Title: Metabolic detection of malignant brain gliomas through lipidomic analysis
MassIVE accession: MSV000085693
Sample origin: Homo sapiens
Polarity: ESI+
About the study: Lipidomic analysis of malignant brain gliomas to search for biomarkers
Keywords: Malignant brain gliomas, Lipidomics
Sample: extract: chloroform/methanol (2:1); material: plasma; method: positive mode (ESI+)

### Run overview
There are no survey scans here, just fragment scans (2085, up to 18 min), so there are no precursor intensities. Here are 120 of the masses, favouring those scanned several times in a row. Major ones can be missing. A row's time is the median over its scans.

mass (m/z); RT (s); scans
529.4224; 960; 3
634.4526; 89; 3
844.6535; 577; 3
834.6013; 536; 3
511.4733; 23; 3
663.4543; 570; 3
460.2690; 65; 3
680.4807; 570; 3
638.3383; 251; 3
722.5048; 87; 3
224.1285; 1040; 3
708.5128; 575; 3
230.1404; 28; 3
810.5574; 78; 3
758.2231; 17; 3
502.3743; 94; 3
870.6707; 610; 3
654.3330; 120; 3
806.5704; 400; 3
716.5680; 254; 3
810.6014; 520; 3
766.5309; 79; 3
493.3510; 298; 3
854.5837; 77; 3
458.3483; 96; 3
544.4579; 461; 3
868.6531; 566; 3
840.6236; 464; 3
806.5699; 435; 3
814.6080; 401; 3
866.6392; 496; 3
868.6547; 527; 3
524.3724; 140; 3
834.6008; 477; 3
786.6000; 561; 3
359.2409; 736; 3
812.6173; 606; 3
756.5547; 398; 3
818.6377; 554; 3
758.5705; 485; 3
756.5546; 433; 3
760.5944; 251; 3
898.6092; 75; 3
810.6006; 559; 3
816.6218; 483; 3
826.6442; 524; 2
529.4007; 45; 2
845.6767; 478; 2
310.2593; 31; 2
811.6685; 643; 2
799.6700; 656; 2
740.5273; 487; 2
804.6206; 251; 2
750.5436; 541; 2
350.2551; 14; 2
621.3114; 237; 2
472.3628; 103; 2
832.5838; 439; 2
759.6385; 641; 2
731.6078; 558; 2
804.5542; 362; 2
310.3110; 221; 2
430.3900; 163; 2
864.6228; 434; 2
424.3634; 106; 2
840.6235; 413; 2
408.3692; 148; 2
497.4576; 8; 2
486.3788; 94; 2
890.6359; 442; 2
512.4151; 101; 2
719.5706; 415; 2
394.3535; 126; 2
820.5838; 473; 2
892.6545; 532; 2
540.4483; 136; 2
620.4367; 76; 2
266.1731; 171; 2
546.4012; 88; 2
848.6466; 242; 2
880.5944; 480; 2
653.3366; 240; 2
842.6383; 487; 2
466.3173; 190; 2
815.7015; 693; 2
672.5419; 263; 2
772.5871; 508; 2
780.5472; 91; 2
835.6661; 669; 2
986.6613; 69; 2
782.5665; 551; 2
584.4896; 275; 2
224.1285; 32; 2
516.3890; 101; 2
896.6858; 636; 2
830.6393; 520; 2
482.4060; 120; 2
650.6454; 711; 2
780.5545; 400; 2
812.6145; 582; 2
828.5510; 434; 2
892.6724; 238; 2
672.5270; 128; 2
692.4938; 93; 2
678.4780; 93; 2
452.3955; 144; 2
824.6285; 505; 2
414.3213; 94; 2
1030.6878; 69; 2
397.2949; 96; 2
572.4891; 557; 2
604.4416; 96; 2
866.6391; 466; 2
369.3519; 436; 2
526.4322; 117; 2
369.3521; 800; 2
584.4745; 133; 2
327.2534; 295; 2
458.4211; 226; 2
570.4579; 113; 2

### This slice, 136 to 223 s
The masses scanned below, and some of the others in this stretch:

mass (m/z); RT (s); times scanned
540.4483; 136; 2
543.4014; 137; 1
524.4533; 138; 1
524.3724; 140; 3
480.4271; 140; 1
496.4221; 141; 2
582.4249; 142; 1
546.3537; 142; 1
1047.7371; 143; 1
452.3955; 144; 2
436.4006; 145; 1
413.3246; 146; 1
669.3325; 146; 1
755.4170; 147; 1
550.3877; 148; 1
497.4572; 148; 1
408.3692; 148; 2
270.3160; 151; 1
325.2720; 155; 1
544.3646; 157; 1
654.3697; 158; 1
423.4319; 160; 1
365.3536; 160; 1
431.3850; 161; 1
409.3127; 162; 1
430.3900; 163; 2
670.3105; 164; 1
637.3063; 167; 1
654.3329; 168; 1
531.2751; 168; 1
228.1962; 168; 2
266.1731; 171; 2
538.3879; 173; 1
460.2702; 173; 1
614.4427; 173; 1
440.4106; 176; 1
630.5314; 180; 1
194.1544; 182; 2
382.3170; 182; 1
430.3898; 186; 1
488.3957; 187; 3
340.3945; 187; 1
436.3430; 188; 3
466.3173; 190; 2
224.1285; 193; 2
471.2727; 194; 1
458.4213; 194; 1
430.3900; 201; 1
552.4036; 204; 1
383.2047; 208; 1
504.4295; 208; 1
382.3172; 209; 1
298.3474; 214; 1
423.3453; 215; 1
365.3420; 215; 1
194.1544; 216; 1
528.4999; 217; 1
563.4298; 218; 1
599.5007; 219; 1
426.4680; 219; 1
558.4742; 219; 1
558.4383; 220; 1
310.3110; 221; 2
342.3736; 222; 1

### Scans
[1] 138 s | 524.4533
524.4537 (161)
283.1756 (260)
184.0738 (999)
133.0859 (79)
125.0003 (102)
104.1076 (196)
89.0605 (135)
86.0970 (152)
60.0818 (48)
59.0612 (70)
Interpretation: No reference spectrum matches. No confident formula. By mass alone: 104.1076 C5H14NO+, 89.0605 C4H9O2+, 86.0970 C5H12N+, 59.0612 C2H7N2+.

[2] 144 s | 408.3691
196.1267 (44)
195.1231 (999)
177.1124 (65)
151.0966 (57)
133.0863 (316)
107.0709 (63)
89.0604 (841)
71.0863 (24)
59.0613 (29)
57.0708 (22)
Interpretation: [M+NH4]+ of C22H46O5; a weak lead is 2-[2-[2-(2-tetradecoxyethoxy)ethoxy]ethoxy]ethanol, CCCCCCCCCCCCCCOCCOCCOCCOCCO or something close to it. Class: Organooxygen compounds.
Peak formulas, by exact mass: m/z 107.0709 C4H11O3+ | m/z 151.0966 C6H15O4+ | m/z 195.1231 C8H19O5+

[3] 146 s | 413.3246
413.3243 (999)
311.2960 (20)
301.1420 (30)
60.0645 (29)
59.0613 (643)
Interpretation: Comes out with scan 2, and together they fit one molecule, C22H46O5, as [M+NH4]+ there and [M+Na]+ here. The ion is then C22H46NaO5+.

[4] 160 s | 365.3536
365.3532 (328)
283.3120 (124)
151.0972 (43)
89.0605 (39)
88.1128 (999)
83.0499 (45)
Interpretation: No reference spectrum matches. Tentative formulas, best first: C23H45N2O+, score 0.84. If right, neutral C23H44N2O, [M+H]+. Assuming C23H45N2O+: assigned ions: 283.3120 C18H39N2+, 88.1128 C5H14N+, 83.0499 C5H7O+.

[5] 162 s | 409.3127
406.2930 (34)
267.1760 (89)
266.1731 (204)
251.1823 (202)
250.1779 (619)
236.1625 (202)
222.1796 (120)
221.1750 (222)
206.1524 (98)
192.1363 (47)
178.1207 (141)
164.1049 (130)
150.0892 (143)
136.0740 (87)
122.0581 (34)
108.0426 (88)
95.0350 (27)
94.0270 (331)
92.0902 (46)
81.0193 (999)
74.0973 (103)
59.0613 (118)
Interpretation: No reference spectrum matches. No confident formula. By mass alone: 74.0973 C4H12N+, 59.0613 C2H7N2+.

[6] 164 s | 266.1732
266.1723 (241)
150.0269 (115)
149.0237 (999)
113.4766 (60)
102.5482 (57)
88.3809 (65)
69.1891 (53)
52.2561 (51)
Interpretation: Ion formula C13H25NNaO3+; adduct and structure open. This ion alone may not settle the call. Much of the strong signal is not assigned to this ion.

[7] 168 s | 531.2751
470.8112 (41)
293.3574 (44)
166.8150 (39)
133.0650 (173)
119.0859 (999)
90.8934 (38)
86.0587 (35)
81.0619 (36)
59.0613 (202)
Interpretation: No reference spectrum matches. No confident formula. By mass alone: 119.0859 C9H11+, 59.0613 C2H7N2+.

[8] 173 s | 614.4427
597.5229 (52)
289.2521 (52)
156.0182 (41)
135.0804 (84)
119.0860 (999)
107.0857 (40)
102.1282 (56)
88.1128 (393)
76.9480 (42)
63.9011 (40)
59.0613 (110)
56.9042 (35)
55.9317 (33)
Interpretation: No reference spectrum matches. No confident formula. By mass alone: 119.0860 C9H11+, 102.1282 C6H16N+, 88.1128 C5H14N+.

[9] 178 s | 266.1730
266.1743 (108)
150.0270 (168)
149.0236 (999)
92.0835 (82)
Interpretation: Ion formula C13H25NNaO3+; adduct and structure open. This ion alone may not settle the call. Much of the strong signal is not assigned to this ion.

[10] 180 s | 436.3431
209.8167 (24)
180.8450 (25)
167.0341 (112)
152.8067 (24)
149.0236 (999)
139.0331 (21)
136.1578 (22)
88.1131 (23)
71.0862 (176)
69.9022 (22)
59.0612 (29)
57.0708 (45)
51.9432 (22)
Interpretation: Likely formula C26H42O4 ([M+NH4]+, ion C26H46NO4+). Class: Benzene and substituted derivatives.
Candidates for C26H42O4 [M+NH4]+, with the chance of each: Dinonyl phthalate, CCCCCCCCCOC(=O)c1ccccc1C(=O)OCCCCCCCCC: 11% | Octyl decyl phthalate, CCCCCCCCCCOC(=O)c1ccccc1C(=O)OCCCCCCCC: 5% | 1-O-heptyl 2-O-undecyl benzene-1,2-dicarboxylate, CCCCCCCCCCCOC(=O)c1ccccc1C(=O)OCCCCCCC: 4% | bis(2-ethylheptyl) benzene-1,2-dicarboxylate, CCCCCC(CC)COC(=O)c1ccccc1C(=O)OCC(CC)CCCCC: 3% | none of these: 77%
Peak formulas, by exact mass: m/z 57.0708 C4H9+ | m/z 71.0862 C5H11+ | m/z 149.0236 C8H5O3+ | m/z 167.0341 C8H7O4+

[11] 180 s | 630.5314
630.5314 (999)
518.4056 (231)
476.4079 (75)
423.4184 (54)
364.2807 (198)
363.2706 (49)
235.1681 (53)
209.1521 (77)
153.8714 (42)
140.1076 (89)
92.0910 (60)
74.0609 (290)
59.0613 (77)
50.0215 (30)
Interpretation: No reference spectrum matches. No confident formula. By mass alone: 140.1076 C8H14NO+, 74.0609 C3H8NO+, 59.0613 C2H7N2+.

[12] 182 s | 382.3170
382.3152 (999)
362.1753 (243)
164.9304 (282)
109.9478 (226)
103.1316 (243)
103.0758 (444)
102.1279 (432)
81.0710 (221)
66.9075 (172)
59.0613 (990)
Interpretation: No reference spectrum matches. No confident formula. By mass alone: 103.0758 C5H11O2+, 102.1279 C6H16N+, 59.0613 C2H7N2+.

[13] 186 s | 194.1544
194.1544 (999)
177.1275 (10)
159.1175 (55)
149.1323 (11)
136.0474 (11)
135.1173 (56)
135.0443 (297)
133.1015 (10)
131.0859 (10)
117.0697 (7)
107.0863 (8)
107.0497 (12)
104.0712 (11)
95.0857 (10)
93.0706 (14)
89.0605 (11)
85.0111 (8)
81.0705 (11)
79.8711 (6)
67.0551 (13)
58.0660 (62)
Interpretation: Likely formula C12H19NO ([M+H]+, ion C12H20NO+).

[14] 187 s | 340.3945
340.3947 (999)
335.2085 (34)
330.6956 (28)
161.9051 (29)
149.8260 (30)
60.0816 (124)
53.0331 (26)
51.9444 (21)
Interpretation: Ion formula C23H50N+; adduct and structure open. A better scan would help confirm this.

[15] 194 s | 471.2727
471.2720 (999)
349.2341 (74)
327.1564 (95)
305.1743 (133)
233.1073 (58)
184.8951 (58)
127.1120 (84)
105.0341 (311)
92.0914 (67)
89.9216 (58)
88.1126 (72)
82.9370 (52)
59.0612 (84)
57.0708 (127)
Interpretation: Best ion formula, uncertain: C26H40NaO6+. A better scan would help confirm this.
Candidates for C26H40O6 [M+Na]+, with the chance of each: 2,3-di(octanoyloxy)propyl benzoate, CCCCCCCC(=O)OCC(COC(=O)c1ccccc1)OC(=O)CCCCCCC: 18% | 2,3-bis(2-ethylhexanoyloxy)propyl benzoate, CCCCC(CC)C(=O)OCC(COC(=O)c1ccccc1)OC(=O)C(CC)CCCC: 5% | 1,3-bis(2-ethylhexanoyloxy)propan-2-yl benzoate, CCCCC(CC)C(=O)OCC(COC(=O)C(CC)CCCC)OC(=O)c1ccccc1: 4% | none of these: 73%
Peak formulas, by exact mass: m/z 57.0708 C4H9+ | m/z 105.0341 C7H5O+ | m/z 127.1120 C8H15O+ | m/z 305.1743 C16H26NaO4+ | m/z 471.2720 C26H40NaO6+ precursor

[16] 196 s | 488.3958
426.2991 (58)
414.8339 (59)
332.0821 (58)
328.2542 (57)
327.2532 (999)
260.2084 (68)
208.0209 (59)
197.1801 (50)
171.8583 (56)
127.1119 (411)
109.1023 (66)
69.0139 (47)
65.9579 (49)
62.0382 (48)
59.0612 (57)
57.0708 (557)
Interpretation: Ion formula C27H54NO6+; adduct and structure open. A better scan would help confirm this.

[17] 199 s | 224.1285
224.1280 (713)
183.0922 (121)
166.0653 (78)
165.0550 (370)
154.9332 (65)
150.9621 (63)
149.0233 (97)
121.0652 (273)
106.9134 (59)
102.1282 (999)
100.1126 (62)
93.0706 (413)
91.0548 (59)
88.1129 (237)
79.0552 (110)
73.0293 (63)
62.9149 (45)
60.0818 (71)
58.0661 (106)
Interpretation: Ion formula C12H18NO3+; adduct and structure open.
Peak formulas, by exact mass: m/z 58.0661 C3H8N+ | m/z 60.0818 C3H10N+ | m/z 73.0293 C3H5O2+ | m/z 79.0552 C6H7+ | m/z 88.1129 C5H14N+ | m/z 91.0548 C7H7+ | m/z 93.0706 C7H9+ | m/z 100.1126 C6H14N+ | m/z 121.0652 C8H9O+ | m/z 165.0550 C9H9O3+ | m/z 224.1280 C12H18NO3+ precursor

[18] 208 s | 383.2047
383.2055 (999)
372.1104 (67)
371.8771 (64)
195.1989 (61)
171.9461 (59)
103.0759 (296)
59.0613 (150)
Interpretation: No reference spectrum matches. No confident formula. By mass alone: 103.0759 C5H11O2+, 59.0613 C2H7N2+.

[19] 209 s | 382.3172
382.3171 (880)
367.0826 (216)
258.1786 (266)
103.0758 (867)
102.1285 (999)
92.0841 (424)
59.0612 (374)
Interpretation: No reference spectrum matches. No confident formula. By mass alone: 103.0758 C5H11O2+, 102.1285 C6H16N+, 59.0612 C2H7N2+.

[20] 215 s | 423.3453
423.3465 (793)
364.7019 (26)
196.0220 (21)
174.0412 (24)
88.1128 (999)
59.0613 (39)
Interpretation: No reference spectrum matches. No confident formula. By mass alone: 88.1128 C5H14N+.

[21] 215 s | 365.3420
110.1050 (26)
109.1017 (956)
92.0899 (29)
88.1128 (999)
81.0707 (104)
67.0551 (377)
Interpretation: Best ion formula, uncertain: C24H45O2+. This ion alone may not settle the call.
Peak formulas, by exact mass: m/z 67.0551 C5H7+ | m/z 81.0707 C6H9+ | m/z 109.1017 C8H13+

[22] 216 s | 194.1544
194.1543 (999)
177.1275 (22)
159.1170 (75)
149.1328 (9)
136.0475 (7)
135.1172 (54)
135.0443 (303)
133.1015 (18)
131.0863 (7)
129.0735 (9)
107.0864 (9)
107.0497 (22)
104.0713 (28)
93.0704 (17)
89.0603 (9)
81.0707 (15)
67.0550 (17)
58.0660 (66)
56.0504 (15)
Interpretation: Likely formula C12H19NO ([M+H]+, ion C12H20NO+).

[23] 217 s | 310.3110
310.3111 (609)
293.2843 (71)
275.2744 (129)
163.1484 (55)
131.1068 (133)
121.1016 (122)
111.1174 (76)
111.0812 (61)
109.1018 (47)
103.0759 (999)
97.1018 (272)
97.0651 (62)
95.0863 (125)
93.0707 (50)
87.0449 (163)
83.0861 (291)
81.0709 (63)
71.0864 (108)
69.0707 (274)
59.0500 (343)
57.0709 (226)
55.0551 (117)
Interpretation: Ion formula C20H40NO+; adduct and structure open. Class: Fatty Acyls.
Peak formulas, by exact mass: m/z 55.0551 C4H7+ | m/z 57.0709 C4H9+ | m/z 59.0500 C3H7O+ | m/z 69.0707 C5H9+ | m/z 71.0864 C5H11+ | m/z 81.0709 C6H9+ | m/z 83.0861 C6H11+ | m/z 93.0707 C7H9+ | m/z 95.0863 C7H11+ | m/z 97.0651 C6H9O+ | m/z 97.1018 C7H13+ | m/z 109.1018 C8H13+ | m/z 111.0812 C7H11O+ | m/z 111.1174 C8H15+ | m/z 121.1016 C9H13+ | m/z 163.1484 C12H19+ | m/z 275.2744 C20H35+ | m/z 293.2843 C20H37O+ | m/z 310.3111 C20H40NO+ precursor

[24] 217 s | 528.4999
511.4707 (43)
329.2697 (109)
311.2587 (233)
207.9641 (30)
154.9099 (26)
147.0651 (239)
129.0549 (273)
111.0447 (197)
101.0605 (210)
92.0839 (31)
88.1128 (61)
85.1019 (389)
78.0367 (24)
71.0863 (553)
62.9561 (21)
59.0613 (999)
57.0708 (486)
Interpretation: Likely formula C32H62O4 ([M+NH4]+, ion C32H66NO4+). Class: Fatty Acyls.
Candidates for C32H62O4 [M+NH4]+, with the chance of each: bis(11-methyldodecyl) hexanedioate, CC(C)CCCCCCCCCCOC(=O)CCCCC(=O)OCCCCCCCCCCC(C)C: 16% | ditridecyl hexanedioate, CCCCCCCCCCCCCOC(=O)CCCCC(=O)OCCCCCCCCCCCCC: 12% | none of these: 72%
Peak formulas, by exact mass: m/z 57.0708 C4H9+ | m/z 71.0863 C5H11+ | m/z 85.1019 C6H13+ | m/z 101.0605 C5H9O2+ | m/z 111.0447 C6H7O2+ | m/z 129.0549 C6H9O3+ | m/z 147.0651 C6H11O4+ | m/z 329.2697 C19H37O4+

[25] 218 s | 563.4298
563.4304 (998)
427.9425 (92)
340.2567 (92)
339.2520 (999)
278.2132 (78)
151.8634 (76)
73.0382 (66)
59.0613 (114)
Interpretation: Likely formula C32H60O6 ([M+Na]+, ion C32H60NaO6+). This ion alone may not settle the call.
Peak formulas, by exact mass: m/z 339.2520 C18H36NaO4+ | m/z 563.4304 C32H60NaO6+ precursor

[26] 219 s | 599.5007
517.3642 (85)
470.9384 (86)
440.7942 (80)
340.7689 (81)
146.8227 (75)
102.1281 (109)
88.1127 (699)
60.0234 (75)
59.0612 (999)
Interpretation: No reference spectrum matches. Tentative formulas, best first: C34H67N2O6+, score 0.32. By mass alone: 102.1281 C6H16N+, 88.1127 C5H14N+, 59.0612 C2H7N2+.

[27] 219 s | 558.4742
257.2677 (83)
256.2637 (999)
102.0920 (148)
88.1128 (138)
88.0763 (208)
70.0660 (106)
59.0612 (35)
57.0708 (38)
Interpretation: Appears at about the same time as scan 25, and the two masses fit one molecule, C32H60O6, as [M+Na]+ there and [M+NH4]+ here. So this ion is probably C32H64NO6+.

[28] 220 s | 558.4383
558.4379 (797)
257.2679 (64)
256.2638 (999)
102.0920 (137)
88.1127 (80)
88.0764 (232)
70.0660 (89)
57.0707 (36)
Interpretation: Best ion formula, uncertain: C31H60NO7+. A better scan would help confirm this.

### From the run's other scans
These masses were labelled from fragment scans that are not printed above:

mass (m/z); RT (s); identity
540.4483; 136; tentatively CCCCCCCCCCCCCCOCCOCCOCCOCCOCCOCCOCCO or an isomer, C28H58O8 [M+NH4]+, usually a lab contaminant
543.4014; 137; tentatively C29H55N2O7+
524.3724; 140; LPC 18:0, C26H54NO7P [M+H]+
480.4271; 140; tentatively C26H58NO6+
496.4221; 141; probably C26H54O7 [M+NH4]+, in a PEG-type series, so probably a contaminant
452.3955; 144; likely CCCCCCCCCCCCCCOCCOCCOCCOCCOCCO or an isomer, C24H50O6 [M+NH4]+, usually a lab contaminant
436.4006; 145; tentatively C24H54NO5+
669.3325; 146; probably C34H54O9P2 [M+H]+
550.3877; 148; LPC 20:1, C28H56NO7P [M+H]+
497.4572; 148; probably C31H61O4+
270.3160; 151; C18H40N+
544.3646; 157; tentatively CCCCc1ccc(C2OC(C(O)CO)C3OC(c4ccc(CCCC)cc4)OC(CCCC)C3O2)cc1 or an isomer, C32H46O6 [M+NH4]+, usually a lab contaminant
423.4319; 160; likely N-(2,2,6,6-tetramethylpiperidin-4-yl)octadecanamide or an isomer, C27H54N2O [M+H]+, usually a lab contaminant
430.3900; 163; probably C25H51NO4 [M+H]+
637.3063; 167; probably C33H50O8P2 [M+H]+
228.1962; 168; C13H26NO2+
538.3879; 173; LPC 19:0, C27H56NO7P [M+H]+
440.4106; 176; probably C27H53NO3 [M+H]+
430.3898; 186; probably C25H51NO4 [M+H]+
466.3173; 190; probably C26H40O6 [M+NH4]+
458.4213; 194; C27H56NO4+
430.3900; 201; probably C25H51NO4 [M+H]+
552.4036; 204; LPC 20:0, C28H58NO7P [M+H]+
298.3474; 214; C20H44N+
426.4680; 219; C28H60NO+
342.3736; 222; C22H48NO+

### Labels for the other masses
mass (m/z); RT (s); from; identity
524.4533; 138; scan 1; unassigned
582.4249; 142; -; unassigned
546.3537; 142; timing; probably [M+Na]+ of the molecule that gives 524.3724 (LPC 18:0)
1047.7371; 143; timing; probably [2M+H]+ of the molecule that gives 524.3724 (LPC 18:0)
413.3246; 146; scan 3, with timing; probably [M+Na]+ of the molecule that gives 408.3692 (C22H46O5), usually a lab contaminant
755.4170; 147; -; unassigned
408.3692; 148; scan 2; tentatively 2-[2-[2-(2-tetradecoxyethoxy)ethoxy]ethoxy]ethanol or an isomer, C22H46O5 [M+NH4]+, usually a lab contaminant
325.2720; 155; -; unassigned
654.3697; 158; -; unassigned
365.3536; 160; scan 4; unassigned
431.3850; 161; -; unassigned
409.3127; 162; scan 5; unassigned
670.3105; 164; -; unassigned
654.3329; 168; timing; probably [M+NH4]+ of the molecule that gives 637.3063 (C33H50O8P2)
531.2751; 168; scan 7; unassigned
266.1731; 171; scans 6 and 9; probably C13H25NNaO3+ (the spectrum may be mixed)
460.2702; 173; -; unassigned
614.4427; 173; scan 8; unassigned
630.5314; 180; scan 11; unassigned
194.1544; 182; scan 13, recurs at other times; probably C12H19NO [M+H]+ (perhaps background, or a peak's tail)
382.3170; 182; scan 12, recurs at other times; unassigned (perhaps background, or a peak's tail)
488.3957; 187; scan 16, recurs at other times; probably C27H54NO6+ (perhaps background, or a peak's tail)
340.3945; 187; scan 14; probably C23H50N+
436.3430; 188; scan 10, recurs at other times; probably C26H42O4 [M+NH4]+ (perhaps background, or a peak's tail)
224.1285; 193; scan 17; C12H18NO3+
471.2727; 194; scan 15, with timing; probably [M+Na]+ of the molecule that gives 466.3173 (C26H40O6)
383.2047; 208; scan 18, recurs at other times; unassigned (perhaps background, or a peak's tail)
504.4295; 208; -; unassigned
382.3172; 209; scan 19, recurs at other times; unassigned (perhaps background, or a peak's tail)
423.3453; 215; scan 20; unassigned
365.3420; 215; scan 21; tentatively C24H45O2+
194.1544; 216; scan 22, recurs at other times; probably C12H19NO [M+H]+ (perhaps background, or a peak's tail)
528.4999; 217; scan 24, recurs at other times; probably C32H62O4 [M+NH4]+ (perhaps background, or a peak's tail)
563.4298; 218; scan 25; probably C32H60O6 [M+Na]+
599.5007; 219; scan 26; unassigned
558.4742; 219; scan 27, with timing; probably [M+NH4]+ of the molecule that gives 563.4298 (C32H60O6)
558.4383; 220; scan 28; tentatively C31H60NO7+
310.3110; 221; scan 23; C20H40NO+

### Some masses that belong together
- At 140 s, 3 masses probably come from one molecule, LPC 18:0 (C26H54NO7P): 524.3724 [M+H]+, 546.3537 [M+Na]+ and 1047.7371 [2M+H]+.
- At 148 s, 2 masses probably come from one molecule, tentatively 2-[2-[2-(2-tetradecoxyethoxy)ethoxy]ethoxy]ethanol or an isomer (C22H46O5), usually a lab contaminant: 408.3692 [M+NH4]+ and 413.3246 [M+Na]+.
- At 167 s, 2 masses probably come from one molecule, C33H50O8P2: 637.3063 [M+H]+ and 654.3329 [M+NH4]+.
- At 190 s, 2 masses probably come from one molecule, C26H40O6: 466.3173 [M+NH4]+ and 471.2727 [M+Na]+.
- At 218 s, 2 masses probably come from one molecule, C32H60O6: 563.4298 [M+Na]+ and 558.4742 [M+NH4]+.